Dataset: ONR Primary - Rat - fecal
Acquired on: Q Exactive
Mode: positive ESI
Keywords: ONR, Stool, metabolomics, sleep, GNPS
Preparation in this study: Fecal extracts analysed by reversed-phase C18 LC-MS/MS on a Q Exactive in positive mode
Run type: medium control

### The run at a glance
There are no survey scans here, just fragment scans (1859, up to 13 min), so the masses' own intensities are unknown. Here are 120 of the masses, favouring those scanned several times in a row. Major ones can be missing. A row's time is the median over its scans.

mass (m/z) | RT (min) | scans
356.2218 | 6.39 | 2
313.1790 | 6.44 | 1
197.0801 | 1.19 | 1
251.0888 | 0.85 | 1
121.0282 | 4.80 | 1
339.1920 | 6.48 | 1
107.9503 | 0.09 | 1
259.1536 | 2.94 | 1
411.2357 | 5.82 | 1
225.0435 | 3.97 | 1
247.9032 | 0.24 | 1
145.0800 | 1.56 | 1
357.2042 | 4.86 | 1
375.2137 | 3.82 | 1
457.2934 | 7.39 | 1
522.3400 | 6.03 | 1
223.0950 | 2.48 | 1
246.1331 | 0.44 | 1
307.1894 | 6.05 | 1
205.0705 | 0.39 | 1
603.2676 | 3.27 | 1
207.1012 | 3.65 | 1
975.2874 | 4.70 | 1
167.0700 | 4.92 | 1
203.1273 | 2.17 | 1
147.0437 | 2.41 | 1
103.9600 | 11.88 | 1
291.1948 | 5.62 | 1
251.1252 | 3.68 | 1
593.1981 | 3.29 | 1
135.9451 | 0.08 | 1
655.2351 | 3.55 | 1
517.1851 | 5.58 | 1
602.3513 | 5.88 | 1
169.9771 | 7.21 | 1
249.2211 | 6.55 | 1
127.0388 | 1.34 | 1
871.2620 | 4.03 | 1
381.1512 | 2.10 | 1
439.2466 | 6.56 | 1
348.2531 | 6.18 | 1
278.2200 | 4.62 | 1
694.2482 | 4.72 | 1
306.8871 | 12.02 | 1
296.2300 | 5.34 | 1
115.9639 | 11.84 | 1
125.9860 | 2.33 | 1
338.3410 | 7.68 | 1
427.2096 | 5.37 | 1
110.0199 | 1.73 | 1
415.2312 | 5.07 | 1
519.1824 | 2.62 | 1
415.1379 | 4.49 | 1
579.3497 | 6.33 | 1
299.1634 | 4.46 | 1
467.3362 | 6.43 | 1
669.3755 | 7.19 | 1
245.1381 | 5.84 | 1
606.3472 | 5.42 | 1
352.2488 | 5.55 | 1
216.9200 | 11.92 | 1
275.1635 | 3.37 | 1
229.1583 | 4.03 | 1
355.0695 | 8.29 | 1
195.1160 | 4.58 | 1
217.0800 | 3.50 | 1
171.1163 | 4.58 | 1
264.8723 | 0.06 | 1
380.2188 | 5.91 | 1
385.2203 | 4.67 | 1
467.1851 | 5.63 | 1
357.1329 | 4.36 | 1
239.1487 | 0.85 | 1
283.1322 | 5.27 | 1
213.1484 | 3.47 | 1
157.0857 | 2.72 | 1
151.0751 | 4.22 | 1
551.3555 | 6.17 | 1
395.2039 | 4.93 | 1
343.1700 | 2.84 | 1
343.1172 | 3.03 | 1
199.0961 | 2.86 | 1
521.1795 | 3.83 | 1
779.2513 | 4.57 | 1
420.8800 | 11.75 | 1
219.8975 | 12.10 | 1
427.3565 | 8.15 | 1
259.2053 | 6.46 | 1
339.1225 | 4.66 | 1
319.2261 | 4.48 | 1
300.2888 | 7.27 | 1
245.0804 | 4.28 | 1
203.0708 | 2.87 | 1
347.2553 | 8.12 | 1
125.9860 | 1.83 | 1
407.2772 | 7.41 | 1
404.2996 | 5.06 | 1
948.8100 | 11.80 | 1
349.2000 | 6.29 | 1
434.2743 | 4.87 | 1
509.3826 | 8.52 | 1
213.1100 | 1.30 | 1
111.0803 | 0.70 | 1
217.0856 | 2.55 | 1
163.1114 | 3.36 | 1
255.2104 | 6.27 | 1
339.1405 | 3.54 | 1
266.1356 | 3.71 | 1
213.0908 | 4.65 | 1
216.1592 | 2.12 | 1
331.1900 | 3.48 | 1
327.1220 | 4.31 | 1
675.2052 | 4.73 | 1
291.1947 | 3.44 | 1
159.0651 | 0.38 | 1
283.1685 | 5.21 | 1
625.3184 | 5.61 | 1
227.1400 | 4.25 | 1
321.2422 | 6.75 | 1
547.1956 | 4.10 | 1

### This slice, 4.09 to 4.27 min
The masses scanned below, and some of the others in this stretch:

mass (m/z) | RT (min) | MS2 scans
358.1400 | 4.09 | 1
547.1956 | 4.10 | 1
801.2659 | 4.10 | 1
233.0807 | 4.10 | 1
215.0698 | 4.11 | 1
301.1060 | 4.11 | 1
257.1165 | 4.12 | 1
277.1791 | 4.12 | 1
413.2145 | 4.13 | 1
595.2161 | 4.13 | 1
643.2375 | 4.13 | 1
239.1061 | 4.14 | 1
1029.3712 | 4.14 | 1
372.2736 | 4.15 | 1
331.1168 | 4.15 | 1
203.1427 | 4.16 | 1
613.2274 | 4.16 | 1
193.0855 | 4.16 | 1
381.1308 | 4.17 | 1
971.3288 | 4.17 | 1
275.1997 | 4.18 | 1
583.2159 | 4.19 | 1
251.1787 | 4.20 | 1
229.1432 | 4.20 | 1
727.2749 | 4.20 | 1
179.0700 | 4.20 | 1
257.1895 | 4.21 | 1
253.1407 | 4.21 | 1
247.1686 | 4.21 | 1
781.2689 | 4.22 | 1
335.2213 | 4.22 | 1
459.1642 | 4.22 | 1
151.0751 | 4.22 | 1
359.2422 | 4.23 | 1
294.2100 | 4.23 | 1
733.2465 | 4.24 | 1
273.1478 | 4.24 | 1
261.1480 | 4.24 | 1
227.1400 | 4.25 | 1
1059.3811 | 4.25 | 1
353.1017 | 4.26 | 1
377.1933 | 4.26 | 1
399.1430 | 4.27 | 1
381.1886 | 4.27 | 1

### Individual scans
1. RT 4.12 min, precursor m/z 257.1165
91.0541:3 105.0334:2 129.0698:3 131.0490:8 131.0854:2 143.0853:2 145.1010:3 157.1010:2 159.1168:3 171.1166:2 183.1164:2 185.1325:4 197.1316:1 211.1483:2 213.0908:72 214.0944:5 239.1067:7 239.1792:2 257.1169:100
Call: Composition C16H17O3+; not identified further.
Peaks:
- m/z 131.0490 C9H7O+
- m/z 145.1010 C11H13+
- m/z 185.1325 C14H17+
- m/z 213.0908 C14H13O2+
- m/z 239.1067 C16H15O2+
- m/z 257.1169 C16H17O3+ precursor

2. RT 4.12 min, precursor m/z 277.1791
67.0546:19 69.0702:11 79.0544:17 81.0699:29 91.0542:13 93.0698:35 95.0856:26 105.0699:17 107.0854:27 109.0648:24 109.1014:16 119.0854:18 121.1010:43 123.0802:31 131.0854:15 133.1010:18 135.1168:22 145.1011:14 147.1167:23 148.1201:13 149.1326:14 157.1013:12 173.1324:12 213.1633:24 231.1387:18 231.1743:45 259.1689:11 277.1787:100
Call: Level 3: related to the [M+H-H2O]+ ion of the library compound, C=C1CCC2C(C)(C(=O)O)CCCC2(C)C1CCC(=CCO)CO, with -C3H6 (-42.0470 Da). Ion formula C17H25O3+. The formula is firmer than the structure.
Peaks:
- m/z 67.0546 C5H7+
- m/z 79.0544 C6H7+
- m/z 81.0699 C6H9+
- m/z 91.0542 C7H7+
- m/z 93.0698 C7H9+
- m/z 95.0856 C7H11+
- m/z 105.0699 C8H9+
- m/z 107.0854 C8H11+
- m/z 109.0648 C7H9O+
- m/z 109.1014 C8H13+
- m/z 119.0854 C9H11+
- m/z 121.1010 C9H13+
- m/z 123.0802 C8H11O+
- m/z 131.0854 C10H11+
- m/z 133.1010 C10H13+
- m/z 135.1168 C10H15+
- m/z 145.1011 C11H13+
- m/z 147.1167 C11H15+
- m/z 149.1326 C11H17+
- m/z 157.1013 C12H13+
- m/z 173.1324 C13H17+
- m/z 213.1633 C16H21+
- m/z 231.1743 C16H23O+
- m/z 259.1689 C17H23O2+
- m/z 277.1787 C17H25O3+ precursor

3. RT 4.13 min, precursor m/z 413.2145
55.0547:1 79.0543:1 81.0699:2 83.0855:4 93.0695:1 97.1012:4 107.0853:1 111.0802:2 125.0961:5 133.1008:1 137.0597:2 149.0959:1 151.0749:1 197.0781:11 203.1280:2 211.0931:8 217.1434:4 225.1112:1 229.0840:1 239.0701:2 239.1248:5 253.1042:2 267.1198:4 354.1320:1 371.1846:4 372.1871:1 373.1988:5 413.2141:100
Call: Likely formula C19H34O8 ([M+Na]+, ion C19H34NaO8+).
Peaks:
- m/z 55.0547 C4H7+
- m/z 79.0543 C6H7+
- m/z 81.0699 C6H9+
- m/z 83.0855 C6H11+
- m/z 93.0695 C7H9+
- m/z 97.1012 C7H13+
- m/z 107.0853 C8H11+
- m/z 111.0802 C7H11O+
- m/z 125.0961 C8H13O+
- m/z 133.1008 C10H13+
- m/z 137.0597 C8H9O2+
- m/z 149.0959 C10H13O+
- m/z 151.0749 C9H11O2+
- m/z 197.0781 C8H14NaO4+
- m/z 203.1280 C10H19O4+
- m/z 211.0931 C9H16NaO4+
- m/z 217.1434 C11H21O4+
- m/z 225.1112 C12H17O4+
- m/z 239.1248 C11H20NaO4+
- m/z 253.1042 C11H18NaO5+
- m/z 267.1198 C12H20NaO5+
- m/z 413.2141 C19H34NaO8+ precursor

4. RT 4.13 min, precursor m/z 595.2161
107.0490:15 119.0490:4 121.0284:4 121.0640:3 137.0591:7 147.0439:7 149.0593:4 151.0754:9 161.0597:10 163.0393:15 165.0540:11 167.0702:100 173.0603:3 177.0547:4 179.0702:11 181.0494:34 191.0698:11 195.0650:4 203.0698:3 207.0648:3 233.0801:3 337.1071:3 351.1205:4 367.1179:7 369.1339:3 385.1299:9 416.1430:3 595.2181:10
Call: Composition C32H35O11+; not identified further.
Peaks:
- m/z 107.0490 C7H7O+
- m/z 137.0591 C8H9O2+
- m/z 147.0439 C9H7O2+
- m/z 149.0593 C9H9O2+
- m/z 151.0754 C9H11O2+
- m/z 161.0597 C10H9O2+
- m/z 163.0393 C9H7O3+
- m/z 165.0540 C9H9O3+
- m/z 167.0702 C9H11O3+
- m/z 179.0702 C10H11O3+
- m/z 181.0494 C9H9O4+
- m/z 191.0698 C11H11O3+
- m/z 195.0650 C10H11O4+
- m/z 367.1179 C21H19O6+
- m/z 595.2181 C32H35O11+ precursor

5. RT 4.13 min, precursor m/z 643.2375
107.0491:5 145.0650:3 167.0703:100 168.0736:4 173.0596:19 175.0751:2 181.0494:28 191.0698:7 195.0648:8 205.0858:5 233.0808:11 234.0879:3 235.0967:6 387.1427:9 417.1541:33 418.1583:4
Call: Likely formula C33H38O13 ([M+H]+, ion C33H39O13+).
Peaks:
- m/z 107.0491 C7H7O+
- m/z 167.0703 C9H11O3+
- m/z 173.0596 C11H9O2+
- m/z 181.0494 C9H9O4+
- m/z 191.0698 C11H11O3+
- m/z 195.0648 C10H11O4+
- m/z 205.0858 C12H13O3+
- m/z 233.0808 C13H13O4+
- m/z 235.0967 C13H15O4+
- m/z 387.1427 C21H23O7+
- m/z 417.1541 C22H25O8+

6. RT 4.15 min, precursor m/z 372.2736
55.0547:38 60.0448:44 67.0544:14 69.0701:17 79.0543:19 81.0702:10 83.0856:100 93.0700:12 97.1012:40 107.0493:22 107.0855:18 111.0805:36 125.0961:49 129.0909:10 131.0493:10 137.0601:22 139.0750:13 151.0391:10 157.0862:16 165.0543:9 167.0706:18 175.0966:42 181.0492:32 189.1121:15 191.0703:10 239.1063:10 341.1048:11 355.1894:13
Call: Tentative composition C20H38NO5+.
Peaks:
- m/z 55.0547 C4H7+
- m/z 67.0544 C5H7+
- m/z 69.0701 C5H9+
- m/z 79.0543 C6H7+
- m/z 81.0702 C6H9+
- m/z 83.0856 C6H11+
- m/z 93.0700 C7H9+
- m/z 97.1012 C7H13+
- m/z 107.0493 C7H7O+
- m/z 107.0855 C8H11+
- m/z 111.0805 C7H11O+
- m/z 125.0961 C8H13O+
- m/z 129.0909 C7H13O2+
- m/z 131.0493 C9H7O+
- m/z 137.0601 C8H9O2+
- m/z 139.0750 C8H11O2+
- m/z 151.0391 C8H7O3+
- m/z 157.0862 C8H13O3+
- m/z 165.0543 C9H9O3+
- m/z 167.0706 C9H11O3+
- m/z 175.0966 C8H15O4+
- m/z 181.0492 C9H9O4+
- m/z 189.1121 C9H17O4+
- m/z 191.0703 C11H11O3+

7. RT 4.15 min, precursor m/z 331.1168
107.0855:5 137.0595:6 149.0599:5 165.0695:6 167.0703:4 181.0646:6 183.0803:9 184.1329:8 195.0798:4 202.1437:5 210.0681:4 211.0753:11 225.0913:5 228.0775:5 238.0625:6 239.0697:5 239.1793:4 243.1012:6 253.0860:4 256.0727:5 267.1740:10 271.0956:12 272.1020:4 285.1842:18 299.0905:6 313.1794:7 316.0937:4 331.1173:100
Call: Neutral losses: CH4O to 299.0905, C2H4O2 to 271.0956. By mass alone: 167.0703 C9H11O3+, 107.0855 C8H11+.

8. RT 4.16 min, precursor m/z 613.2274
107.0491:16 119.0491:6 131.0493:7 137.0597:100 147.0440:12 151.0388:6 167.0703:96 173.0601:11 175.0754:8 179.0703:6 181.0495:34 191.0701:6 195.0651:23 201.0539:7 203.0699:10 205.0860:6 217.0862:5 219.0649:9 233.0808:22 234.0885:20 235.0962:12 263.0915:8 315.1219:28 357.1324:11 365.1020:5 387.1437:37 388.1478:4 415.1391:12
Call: Likely formula C32H36O12 ([M+H]+, ion C32H37O12+).
Peaks:
- m/z 107.0491 C7H7O+
- m/z 119.0491 C8H7O+
- m/z 131.0493 C9H7O+
- m/z 137.0597 C8H9O2+
- m/z 147.0440 C9H7O2+
- m/z 151.0388 C8H7O3+
- m/z 167.0703 C9H11O3+
- m/z 173.0601 C11H9O2+
- m/z 175.0754 C11H11O2+
- m/z 179.0703 C10H11O3+
- m/z 181.0495 C9H9O4+
- m/z 191.0701 C11H11O3+
- m/z 195.0651 C10H11O4+
- m/z 201.0539 C12H9O3+
- m/z 203.0699 C12H11O3+
- m/z 205.0860 C12H13O3+
- m/z 217.0862 C13H13O3+
- m/z 219.0649 C12H11O4+
- m/z 233.0808 C13H13O4+
- m/z 234.0885 C13H14O4+•
- m/z 235.0962 C13H15O4+
- m/z 263.0915 C14H15O5+
- m/z 315.1219 C18H19O5+
- m/z 357.1324 C20H21O6+
- m/z 365.1020 C21H17O6+
- m/z 387.1437 C21H23O7+
- m/z 415.1391 C22H23O8+

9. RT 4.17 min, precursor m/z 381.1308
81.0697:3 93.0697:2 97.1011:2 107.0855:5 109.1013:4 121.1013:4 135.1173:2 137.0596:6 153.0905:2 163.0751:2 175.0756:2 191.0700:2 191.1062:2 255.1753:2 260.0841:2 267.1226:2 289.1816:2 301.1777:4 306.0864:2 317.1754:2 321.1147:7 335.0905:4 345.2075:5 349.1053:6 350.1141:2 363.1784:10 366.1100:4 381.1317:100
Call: Tentative composition C22H21O6+. A better scan would help confirm this.
Peaks:
- m/z 81.0697 C6H9+
- m/z 93.0697 C7H9+
- m/z 97.1011 C7H13+
- m/z 107.0855 C8H11+
- m/z 109.1013 C8H13+
- m/z 121.1013 C9H13+
- m/z 135.1173 C10H15+
- m/z 137.0596 C8H9O2+
- m/z 153.0905 C9H13O2+
- m/z 163.0751 C10H11O2+
- m/z 175.0756 C11H11O2+
- m/z 191.0700 C11H11O3+
- m/z 191.1062 C12H15O2+
- m/z 260.0841 C18H12O2+•
- m/z 335.0905 C20H15O5+
- m/z 350.1141 C21H18O5+•
- m/z 366.1100 C21H18O6+•
- m/z 381.1317 C22H21O6+ precursor

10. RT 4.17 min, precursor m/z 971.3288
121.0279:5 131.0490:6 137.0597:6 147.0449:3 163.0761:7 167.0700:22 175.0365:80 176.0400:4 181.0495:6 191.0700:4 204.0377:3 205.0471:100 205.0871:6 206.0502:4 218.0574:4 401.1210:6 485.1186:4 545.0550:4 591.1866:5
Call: Likely formula C49H56O19 ([M+Na]+, ion C49H56NaO19+).
Candidates for C49H56O19 [M+Na]+, with the chance of each:
- COc1cc(C(O)C(CO)Oc2ccc(C(O)C(CO)Oc3c(OC)cc(C4OCC(C(O)c5cc(OC)c(O)c(OC)c5)C4COC(=O)c4ccc(O)cc4)cc3OC)cc2OC)ccc1O (in silico) 17%
- other 83%
Peaks:
- m/z 121.0279 C7H5O2+
- m/z 131.0490 C9H7O+
- m/z 137.0597 C8H9O2+
- m/z 163.0761 C10H11O2+
- m/z 167.0700 C9H11O3+
- m/z 175.0365 C8H8NaO3+
- m/z 181.0495 C9H9O4+
- m/z 191.0700 C11H11O3+
- m/z 205.0471 C9H10NaO4+
- m/z 401.1210 C19H22NaO8+
- m/z 591.1866 C32H31O11+

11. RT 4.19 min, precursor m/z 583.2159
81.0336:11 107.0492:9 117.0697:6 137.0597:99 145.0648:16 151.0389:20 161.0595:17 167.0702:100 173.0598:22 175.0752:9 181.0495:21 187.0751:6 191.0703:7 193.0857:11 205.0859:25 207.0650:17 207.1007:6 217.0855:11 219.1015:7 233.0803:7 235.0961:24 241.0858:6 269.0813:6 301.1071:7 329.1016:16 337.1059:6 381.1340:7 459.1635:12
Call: Likely formula C31H34O11 ([M+H]+, ion C31H35O11+).
Peaks:
- m/z 81.0336 C5H5O+
- m/z 107.0492 C7H7O+
- m/z 117.0697 C9H9+
- m/z 137.0597 C8H9O2+
- m/z 145.0648 C10H9O+
- m/z 151.0389 C8H7O3+
- m/z 161.0595 C10H9O2+
- m/z 167.0702 C9H11O3+
- m/z 173.0598 C11H9O2+
- m/z 175.0752 C11H11O2+
- m/z 181.0495 C9H9O4+
- m/z 187.0751 C12H11O2+
- m/z 191.0703 C11H11O3+
- m/z 193.0857 C11H13O3+
- m/z 205.0859 C12H13O3+
- m/z 207.0650 C11H11O4+
- m/z 207.1007 C12H15O3+
- m/z 217.0855 C13H13O3+
- m/z 219.1015 C13H15O3+
- m/z 233.0803 C13H13O4+
- m/z 235.0961 C13H15O4+
- m/z 241.0858 C15H13O3+
- m/z 269.0813 C16H13O4+
- m/z 301.1071 C17H17O5+
- m/z 329.1016 C18H17O6+
- m/z 337.1059 C20H17O5+
- m/z 381.1340 C22H21O6+
- m/z 459.1635 C24H27O9+

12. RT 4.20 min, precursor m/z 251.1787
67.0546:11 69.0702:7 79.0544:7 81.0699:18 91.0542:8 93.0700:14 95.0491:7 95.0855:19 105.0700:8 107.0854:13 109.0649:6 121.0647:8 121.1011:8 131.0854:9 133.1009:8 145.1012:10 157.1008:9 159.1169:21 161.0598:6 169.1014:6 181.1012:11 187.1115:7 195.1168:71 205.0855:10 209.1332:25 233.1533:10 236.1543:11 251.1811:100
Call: Neutral losses: C3H6 to 209.1332, C4H8 to 195.1168. By mass alone: 169.1014 C13H13+, 159.1169 C12H15+, 157.1008 C12H13+, 145.1012 C11H13+, 133.1009 C10H13+, 131.0854 C10H11+, 121.1011 C9H13+, 107.0854 C8H11+, 105.0700 C8H9+, 95.0855 C7H11+, 93.0700 C7H9+, 91.0542 C7H7+, 81.0699 C6H9+, 79.0544 C6H7+, 69.0702 C5H9+, 67.0546 C5H7+.

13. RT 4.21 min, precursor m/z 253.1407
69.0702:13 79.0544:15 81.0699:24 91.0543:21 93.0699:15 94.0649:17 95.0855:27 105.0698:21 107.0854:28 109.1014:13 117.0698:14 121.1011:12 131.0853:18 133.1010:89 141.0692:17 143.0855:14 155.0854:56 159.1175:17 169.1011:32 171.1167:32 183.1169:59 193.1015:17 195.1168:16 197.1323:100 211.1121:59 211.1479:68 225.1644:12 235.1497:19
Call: Tentative composition C12H22NaO4+. This spectrum alone may not be enough to confirm it.

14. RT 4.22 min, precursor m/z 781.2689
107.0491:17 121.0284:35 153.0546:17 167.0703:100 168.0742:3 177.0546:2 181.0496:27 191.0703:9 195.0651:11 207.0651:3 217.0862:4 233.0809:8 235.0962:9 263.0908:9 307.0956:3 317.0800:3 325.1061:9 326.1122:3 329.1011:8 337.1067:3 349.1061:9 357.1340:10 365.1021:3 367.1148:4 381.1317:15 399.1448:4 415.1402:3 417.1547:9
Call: Likely formula C40H44O16 ([M+H]+, ion C40H45O16+).
Peaks:
- m/z 107.0491 C7H7O+
- m/z 121.0284 C7H5O2+
- m/z 153.0546 C8H9O3+
- m/z 167.0703 C9H11O3+
- m/z 181.0496 C9H9O4+
- m/z 191.0703 C11H11O3+
- m/z 195.0651 C10H11O4+
- m/z 233.0809 C13H13O4+
- m/z 235.0962 C13H15O4+
- m/z 263.0908 C14H15O5+
- m/z 325.1061 C19H17O5+
- m/z 329.1011 C18H17O6+
- m/z 349.1061 C21H17O5+
- m/z 357.1340 C20H21O6+
- m/z 417.1547 C22H25O8+

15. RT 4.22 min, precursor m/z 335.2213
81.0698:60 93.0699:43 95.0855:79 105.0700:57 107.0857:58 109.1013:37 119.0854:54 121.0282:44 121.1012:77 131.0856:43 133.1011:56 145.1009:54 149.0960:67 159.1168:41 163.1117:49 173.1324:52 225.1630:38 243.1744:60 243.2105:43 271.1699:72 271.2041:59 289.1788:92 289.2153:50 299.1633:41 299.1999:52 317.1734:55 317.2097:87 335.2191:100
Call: Likely formula C20H30O4 ([M+H]+, ion C20H31O4+).
Candidates for C20H30O4 [M+H]+, with the chance of each:
- CC1(O)C(=O)C23CCC4C(C)(C(=O)O)CCCC4(C)C2CCC1C3 8%
- CC1(C(=O)O)CCCC2(C)C3CCC4CC3(CCC12)CC4C(=O)O 7%
- C=C1C(O)C23CCC4C(C)(C(=O)O)CCCC4(C)C2CCC1(O)C3 6%
- 9,13-Epidioxy-8(14)-abieten-18-oic acid, CC(C)C12C=C3CCC4C(C)(C(=O)O)CCCC4(C)C3(CC1)OO2 5%
- C=CC1(C)CC(O)C2(CCC3C(C)(C(=O)O)CCCC3(C)C2=O)C1 5%
- other 69%
Peaks:
- m/z 81.0698 C6H9+
- m/z 93.0699 C7H9+
- m/z 95.0855 C7H11+
- m/z 105.0700 C8H9+
- m/z 107.0857 C8H11+
- m/z 109.1013 C8H13+
- m/z 119.0854 C9H11+
- m/z 121.0282 C7H5O2+
- m/z 121.1012 C9H13+
- m/z 131.0856 C10H11+
- m/z 133.1011 C10H13+
- m/z 145.1009 C11H13+
- m/z 149.0960 C10H13O+
- m/z 159.1168 C12H15+
- m/z 163.1117 C11H15O+
- m/z 173.1324 C13H17+
- m/z 225.1630 C17H21+
- m/z 243.1744 C17H23O+
- m/z 243.2105 C18H27+
- m/z 271.1699 C18H23O2+
- m/z 289.1788 C18H25O3+
- m/z 289.2153 C19H29O2+
- m/z 299.1999 C20H27O2+
- m/z 335.2191 C20H31O4+ precursor

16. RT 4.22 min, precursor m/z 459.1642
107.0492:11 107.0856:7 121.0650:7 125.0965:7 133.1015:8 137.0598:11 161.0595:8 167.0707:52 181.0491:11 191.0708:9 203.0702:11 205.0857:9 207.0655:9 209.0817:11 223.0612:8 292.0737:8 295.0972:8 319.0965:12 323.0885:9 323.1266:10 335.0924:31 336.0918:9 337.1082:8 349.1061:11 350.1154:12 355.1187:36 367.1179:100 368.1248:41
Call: Tentative composition C24H27O9+.
Peaks:
- m/z 107.0492 C7H7O+
- m/z 107.0856 C8H11+
- m/z 121.0650 C8H9O+
- m/z 125.0965 C8H13O+
- m/z 133.1015 C10H13+
- m/z 137.0598 C8H9O2+
- m/z 161.0595 C10H9O2+
- m/z 167.0707 C9H11O3+
- m/z 181.0491 C9H9O4+
- m/z 191.0708 C11H11O3+
- m/z 203.0702 C12H11O3+
- m/z 205.0857 C12H13O3+
- m/z 207.0655 C11H11O4+
- m/z 209.0817 C11H13O4+
- m/z 295.0972 C18H15O4+
- m/z 323.1266 C20H19O4+
- m/z 349.1061 C21H17O5+
- m/z 350.1154 C21H18O5+•
- m/z 355.1187 C20H19O6+
- m/z 367.1179 C21H19O6+
- m/z 368.1248 C21H20O6+•

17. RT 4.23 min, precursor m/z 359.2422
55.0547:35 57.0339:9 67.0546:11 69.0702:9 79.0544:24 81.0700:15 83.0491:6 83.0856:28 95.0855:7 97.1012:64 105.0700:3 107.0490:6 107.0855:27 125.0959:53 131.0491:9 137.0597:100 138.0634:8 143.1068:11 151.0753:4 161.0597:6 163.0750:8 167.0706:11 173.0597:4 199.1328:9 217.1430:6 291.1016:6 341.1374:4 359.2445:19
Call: Ranked ion formulas (unconfirmed): C19H35O6+, score 0.89. The first would be C19H34O6 as [M+H]+. Under C19H35O6+: assigned product ions: 217.1430 C11H21O4+, 199.1328 C11H19O3+, 167.0706 C9H11O3+, 163.0750 C10H11O2+, 161.0597 C10H9O2+, 143.1068 C8H15O2+, 137.0597 C8H9O2+, 131.0491 C9H7O+, 125.0959 C8H13O+, 107.0855 C8H11+, 107.0490 C7H7O+, 97.1012 C7H13+, 95.0855 C7H11+, 83.0856 C6H11+, 83.0491 C5H7O+, 81.0700 C6H9+, 79.0544 C6H7+, 69.0702 C5H9+, 67.0546 C5H7+, 57.0339 C3H5O+, 55.0547 C4H7+. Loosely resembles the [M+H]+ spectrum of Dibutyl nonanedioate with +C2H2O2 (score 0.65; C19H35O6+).

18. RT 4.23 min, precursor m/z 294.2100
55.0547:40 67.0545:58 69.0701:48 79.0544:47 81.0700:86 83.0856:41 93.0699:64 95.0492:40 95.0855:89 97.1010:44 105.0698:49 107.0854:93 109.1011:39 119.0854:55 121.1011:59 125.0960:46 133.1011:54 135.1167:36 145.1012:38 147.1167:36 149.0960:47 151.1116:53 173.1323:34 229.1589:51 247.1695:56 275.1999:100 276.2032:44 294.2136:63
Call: By mass alone: 93.0699 C7H9+, 83.0856 C6H11+, 81.0700 C6H9+, 79.0544 C6H7+, 69.0701 C5H9+, 67.0545 C5H7+, 55.0547 C4H7+.

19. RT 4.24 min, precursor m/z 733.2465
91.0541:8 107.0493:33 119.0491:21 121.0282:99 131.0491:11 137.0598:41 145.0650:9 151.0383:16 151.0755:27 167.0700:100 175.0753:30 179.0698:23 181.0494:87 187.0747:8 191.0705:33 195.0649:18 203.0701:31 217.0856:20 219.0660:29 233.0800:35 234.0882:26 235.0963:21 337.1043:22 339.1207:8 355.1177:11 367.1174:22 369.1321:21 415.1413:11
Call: By mass alone: 151.0755 C9H11O2+, 137.0598 C8H9O2+, 107.0493 C7H7O+, 91.0541 C7H7+.

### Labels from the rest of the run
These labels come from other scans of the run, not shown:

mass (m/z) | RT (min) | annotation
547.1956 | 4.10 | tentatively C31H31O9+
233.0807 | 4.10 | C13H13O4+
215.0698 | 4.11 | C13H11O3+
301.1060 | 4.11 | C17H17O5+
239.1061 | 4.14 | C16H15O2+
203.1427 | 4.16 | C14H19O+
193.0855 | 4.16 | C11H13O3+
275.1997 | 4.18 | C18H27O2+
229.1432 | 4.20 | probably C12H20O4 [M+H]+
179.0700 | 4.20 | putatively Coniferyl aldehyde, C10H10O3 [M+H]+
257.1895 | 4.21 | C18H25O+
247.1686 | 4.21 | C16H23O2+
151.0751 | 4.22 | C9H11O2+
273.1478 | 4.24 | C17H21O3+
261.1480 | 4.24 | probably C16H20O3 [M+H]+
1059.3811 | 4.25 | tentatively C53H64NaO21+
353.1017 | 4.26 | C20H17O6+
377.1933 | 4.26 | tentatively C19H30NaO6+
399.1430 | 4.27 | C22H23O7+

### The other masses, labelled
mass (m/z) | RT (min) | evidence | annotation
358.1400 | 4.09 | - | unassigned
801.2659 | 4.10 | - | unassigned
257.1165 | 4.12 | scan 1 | C16H17O3+
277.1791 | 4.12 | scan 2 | C17H25O3+
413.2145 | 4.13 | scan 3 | probably C19H34O8 [M+Na]+
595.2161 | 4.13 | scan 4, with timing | probably [M+H-H2O]+ of the molecule that gives 613.2274 (C32H36O12)
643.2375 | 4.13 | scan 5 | probably C33H38O13 [M+H]+
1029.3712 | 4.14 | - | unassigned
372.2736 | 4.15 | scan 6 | tentatively C20H38NO5+
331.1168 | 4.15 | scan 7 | unassigned
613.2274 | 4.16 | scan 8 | probably C32H36O12 [M+H]+
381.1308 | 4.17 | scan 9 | tentatively C22H21O6+
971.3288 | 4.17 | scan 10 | probably C49H56O19 [M+Na]+
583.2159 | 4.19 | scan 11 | probably C31H34O11 [M+H]+
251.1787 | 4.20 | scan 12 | unassigned
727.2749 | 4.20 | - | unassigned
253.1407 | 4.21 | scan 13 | tentatively C12H22NaO4+
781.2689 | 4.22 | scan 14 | probably C40H44O16 [M+H]+
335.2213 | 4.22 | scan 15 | probably C20H30O4 [M+H]+
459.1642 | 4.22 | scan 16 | tentatively C24H27O9+
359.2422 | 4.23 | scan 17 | unassigned
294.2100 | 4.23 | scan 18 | unassigned
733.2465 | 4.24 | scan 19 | unassigned
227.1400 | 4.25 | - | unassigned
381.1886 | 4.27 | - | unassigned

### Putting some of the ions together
- At 4.16 min, 2 masses probably come from one molecule, C32H36O12: 613.2274 [M+H]+ and 595.2161 [M+H-H2O]+.